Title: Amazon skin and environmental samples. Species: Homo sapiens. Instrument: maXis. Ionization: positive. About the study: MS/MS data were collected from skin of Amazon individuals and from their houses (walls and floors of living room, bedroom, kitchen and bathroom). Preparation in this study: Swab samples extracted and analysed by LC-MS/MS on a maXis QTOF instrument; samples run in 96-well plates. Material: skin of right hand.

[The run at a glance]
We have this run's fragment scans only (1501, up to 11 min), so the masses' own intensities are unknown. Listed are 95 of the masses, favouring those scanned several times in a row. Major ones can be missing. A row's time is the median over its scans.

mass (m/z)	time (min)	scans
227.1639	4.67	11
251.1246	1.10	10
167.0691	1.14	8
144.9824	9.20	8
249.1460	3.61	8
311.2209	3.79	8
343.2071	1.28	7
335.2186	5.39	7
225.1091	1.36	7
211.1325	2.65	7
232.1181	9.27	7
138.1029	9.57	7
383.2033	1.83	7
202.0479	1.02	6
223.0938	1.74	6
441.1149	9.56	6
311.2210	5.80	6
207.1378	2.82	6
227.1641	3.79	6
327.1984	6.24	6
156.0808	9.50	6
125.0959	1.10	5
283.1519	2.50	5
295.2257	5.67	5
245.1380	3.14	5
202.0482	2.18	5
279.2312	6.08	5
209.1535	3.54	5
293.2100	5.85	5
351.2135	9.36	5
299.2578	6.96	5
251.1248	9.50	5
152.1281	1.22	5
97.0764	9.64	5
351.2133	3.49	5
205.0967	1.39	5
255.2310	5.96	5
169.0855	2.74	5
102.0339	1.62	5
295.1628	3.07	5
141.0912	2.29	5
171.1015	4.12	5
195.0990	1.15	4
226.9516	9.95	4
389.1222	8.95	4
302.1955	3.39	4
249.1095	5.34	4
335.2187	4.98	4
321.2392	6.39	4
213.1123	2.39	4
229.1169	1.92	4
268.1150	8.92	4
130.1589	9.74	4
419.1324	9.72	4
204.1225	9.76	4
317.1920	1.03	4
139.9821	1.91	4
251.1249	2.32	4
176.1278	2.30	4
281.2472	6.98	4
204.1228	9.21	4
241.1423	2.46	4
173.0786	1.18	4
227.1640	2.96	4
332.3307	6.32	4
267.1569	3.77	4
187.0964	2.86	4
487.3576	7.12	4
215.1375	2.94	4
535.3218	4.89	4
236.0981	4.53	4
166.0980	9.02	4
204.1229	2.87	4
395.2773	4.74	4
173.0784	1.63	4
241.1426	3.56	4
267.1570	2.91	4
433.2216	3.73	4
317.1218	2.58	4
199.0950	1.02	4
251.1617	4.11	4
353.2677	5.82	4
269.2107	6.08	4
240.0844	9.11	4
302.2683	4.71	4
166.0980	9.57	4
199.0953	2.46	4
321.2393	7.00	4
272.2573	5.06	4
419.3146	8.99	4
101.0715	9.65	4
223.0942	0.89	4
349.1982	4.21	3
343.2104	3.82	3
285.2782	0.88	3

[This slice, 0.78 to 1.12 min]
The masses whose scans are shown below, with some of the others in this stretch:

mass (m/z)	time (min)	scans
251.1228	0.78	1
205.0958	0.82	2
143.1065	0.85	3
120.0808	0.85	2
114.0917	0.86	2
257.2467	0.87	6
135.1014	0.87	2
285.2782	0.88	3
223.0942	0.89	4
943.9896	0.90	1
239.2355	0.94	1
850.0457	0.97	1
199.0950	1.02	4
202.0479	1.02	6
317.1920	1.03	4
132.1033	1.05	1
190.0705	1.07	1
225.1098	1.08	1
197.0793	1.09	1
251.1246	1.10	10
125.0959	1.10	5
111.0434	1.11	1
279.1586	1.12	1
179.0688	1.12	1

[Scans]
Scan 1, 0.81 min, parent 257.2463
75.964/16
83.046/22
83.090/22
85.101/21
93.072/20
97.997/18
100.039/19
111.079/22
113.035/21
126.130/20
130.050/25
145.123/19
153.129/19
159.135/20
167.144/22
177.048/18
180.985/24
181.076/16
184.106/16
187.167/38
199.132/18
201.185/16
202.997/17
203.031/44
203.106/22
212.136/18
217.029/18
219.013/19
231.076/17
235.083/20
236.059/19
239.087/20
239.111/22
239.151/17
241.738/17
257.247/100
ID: Best ion formula, uncertain: C16H33O2+. A better scan would help confirm this. Some main peaks are unassigned, so the spectrum may be mixed.

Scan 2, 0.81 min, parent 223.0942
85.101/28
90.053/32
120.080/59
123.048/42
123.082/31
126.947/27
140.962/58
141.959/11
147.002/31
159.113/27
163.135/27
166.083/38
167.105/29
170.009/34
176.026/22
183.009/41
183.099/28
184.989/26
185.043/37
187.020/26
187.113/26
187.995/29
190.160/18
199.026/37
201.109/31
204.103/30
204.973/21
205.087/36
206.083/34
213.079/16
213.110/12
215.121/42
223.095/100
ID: Small ions: 123.082 C8H11O+, 85.101 C6H13+. No formula scored well. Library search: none.

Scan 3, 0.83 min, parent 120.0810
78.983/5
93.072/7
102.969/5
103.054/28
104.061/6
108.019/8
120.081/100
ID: Composition C8H10N+; not identified further. Possibly formed in the source. Confidence 1.00.
Peaks:
  120.081: C8H10N+ (precursor)
  104.061: C8H8+•
  103.054: C8H7+ (loss of NH3)

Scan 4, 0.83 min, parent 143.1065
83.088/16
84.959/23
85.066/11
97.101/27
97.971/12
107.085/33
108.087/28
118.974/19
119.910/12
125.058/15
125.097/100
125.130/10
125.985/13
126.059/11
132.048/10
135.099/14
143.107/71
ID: Composition C8H15O2+; not identified further. A better scan would help confirm this.

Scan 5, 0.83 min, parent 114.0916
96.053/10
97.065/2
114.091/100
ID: Composition C6H12NO+; not identified further. A better scan would help confirm this.

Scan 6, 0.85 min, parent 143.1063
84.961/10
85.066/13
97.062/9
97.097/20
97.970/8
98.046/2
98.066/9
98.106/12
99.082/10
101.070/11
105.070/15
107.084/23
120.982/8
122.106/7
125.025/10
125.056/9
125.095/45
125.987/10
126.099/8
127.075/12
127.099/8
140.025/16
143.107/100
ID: Composition C8H15O2+; not identified further.

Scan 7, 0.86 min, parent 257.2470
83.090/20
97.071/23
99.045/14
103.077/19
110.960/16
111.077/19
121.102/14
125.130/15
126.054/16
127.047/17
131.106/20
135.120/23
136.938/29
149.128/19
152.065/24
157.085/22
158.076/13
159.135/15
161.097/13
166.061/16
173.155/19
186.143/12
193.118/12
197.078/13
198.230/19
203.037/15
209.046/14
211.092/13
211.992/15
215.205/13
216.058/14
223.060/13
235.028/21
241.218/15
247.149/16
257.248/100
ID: Composition C16H33O2+; not identified further. A better scan would help confirm this. Some main peaks are unassigned, so the spectrum may be mixed.

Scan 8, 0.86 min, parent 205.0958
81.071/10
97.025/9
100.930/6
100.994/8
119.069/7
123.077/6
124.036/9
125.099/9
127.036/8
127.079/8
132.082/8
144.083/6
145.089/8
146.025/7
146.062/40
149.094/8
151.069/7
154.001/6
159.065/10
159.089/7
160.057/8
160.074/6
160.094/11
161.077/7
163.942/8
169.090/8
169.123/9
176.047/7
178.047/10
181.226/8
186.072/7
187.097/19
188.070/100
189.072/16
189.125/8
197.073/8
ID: Precursor loses NH3 to 188.070. Small ions: 81.071 C6H9+. No formula scored well. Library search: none.

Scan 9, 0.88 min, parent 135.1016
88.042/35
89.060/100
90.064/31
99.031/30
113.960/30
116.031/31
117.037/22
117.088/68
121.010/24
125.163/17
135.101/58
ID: C6H15O3+; most likely C6H14O3 as [M+H]+. No structure assigned.

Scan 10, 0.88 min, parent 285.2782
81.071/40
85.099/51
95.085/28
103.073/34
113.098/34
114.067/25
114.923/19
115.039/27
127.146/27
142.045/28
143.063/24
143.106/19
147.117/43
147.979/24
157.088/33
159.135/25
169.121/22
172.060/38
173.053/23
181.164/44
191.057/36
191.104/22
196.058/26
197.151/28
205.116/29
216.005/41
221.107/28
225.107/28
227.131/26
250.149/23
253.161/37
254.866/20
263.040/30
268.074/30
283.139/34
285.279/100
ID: Best ion formula, uncertain: C18H37O2+. A better scan would help confirm this. Some main peaks are unassigned, so the spectrum may be mixed.

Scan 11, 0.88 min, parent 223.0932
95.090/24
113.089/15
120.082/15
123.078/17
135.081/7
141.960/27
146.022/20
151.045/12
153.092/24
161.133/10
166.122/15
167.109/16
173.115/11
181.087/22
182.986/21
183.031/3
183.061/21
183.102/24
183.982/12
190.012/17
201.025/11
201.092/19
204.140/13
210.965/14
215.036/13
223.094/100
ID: Small ions: 153.092 C9H13O2+. No formula scored well. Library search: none.

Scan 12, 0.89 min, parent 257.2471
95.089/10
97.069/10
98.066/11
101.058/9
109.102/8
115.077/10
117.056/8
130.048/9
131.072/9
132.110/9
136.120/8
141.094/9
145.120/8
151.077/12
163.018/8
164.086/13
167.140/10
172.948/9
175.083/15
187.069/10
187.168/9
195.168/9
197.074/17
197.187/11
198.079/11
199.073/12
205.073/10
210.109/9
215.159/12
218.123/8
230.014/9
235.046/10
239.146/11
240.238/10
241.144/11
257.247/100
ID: Best ion formula, uncertain: C16H33O2+. A better scan would help confirm this. Some main peaks are unassigned, so the spectrum may be mixed.

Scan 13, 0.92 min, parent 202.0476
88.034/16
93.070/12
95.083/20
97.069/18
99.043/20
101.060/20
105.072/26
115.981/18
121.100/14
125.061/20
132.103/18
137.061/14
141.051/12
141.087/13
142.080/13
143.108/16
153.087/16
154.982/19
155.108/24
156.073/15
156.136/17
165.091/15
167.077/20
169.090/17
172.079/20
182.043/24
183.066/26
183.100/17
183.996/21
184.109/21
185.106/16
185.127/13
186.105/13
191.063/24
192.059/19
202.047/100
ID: Composition C9H9NNaO3+; not identified further. Another ion of the same compound would help confirm this. Some main peaks are unassigned, so the spectrum may be mixed.

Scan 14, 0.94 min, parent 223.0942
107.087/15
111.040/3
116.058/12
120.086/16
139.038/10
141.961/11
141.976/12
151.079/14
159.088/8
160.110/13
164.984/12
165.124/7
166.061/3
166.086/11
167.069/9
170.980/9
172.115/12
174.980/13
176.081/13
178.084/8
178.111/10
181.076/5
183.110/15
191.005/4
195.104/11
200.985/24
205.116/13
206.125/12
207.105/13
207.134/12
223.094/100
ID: Best ion formula, uncertain: C10H16NaO4+. A better scan would help confirm this. Some main peaks are unassigned, so the spectrum may be mixed.

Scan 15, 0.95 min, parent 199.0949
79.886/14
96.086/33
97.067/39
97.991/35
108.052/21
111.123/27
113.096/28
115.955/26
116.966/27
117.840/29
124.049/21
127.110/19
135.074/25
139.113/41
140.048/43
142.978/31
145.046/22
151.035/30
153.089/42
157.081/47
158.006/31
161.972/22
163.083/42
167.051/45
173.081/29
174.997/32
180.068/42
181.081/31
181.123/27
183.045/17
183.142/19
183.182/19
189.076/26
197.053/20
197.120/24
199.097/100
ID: Precursor loses CH2O2 to 153.089. No formula scored well. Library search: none.

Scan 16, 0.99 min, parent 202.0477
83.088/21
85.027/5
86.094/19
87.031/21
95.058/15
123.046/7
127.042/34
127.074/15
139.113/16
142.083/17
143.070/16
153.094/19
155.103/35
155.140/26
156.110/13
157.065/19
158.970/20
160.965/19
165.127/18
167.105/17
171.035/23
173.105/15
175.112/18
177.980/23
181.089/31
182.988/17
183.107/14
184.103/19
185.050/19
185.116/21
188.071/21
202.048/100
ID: Composition C9H9NNaO3+; not identified further. Another ion of the same compound would help confirm this. Some main peaks are unassigned, so the spectrum may be mixed.

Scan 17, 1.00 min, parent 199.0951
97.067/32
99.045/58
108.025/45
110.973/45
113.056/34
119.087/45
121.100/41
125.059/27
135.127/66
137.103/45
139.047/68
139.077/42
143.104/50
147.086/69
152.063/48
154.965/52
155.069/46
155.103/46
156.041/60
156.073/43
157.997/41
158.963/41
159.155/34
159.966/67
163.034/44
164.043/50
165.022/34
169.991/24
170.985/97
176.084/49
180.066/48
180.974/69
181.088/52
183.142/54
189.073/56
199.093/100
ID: Best ion formula, uncertain: C8H16NaO4+. Another ion of the same compound would help confirm this. Some main peaks are unassigned, so the spectrum may be mixed.

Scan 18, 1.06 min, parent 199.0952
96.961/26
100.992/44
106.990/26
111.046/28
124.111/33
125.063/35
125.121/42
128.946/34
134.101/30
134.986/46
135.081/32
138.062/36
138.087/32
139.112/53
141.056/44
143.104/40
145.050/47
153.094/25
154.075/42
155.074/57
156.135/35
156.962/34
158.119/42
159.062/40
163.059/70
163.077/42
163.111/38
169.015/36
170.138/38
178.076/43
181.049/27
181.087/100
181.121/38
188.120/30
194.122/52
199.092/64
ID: Small ions: 135.081 C9H11O+. No formula scored well. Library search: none.

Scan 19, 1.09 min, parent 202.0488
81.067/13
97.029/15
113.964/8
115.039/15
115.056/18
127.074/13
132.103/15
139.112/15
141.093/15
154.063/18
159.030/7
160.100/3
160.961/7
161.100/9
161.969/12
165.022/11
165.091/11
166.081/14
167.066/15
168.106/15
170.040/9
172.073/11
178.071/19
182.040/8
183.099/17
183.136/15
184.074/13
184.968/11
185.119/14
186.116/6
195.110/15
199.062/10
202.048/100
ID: Small ions: 97.029 C5H5O2+. No formula scored well. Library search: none.

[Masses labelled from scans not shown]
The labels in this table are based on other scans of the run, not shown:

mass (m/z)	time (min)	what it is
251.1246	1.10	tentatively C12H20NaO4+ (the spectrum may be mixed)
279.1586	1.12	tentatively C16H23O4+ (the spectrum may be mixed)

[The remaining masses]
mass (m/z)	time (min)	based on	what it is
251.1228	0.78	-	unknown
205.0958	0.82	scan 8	unknown
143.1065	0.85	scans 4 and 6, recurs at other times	probably C8H15O2+ (perhaps background, or a peak's tail)
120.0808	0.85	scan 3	C8H10N+
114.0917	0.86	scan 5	probably C6H12NO+
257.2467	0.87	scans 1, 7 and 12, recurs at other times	tentatively C16H33O2+ (the spectrum may be mixed) (perhaps background, or a peak's tail)
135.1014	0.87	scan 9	probably C6H14O3 [M+H]+
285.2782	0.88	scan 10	tentatively C18H37O2+ (the spectrum may be mixed)
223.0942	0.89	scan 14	tentatively C10H16NaO4+ (the spectrum may be mixed)
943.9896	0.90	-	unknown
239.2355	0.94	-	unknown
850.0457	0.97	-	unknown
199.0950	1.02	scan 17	tentatively C8H16NaO4+ (the spectrum may be mixed)
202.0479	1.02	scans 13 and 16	probably C9H9NNaO3+ (the spectrum may be mixed)
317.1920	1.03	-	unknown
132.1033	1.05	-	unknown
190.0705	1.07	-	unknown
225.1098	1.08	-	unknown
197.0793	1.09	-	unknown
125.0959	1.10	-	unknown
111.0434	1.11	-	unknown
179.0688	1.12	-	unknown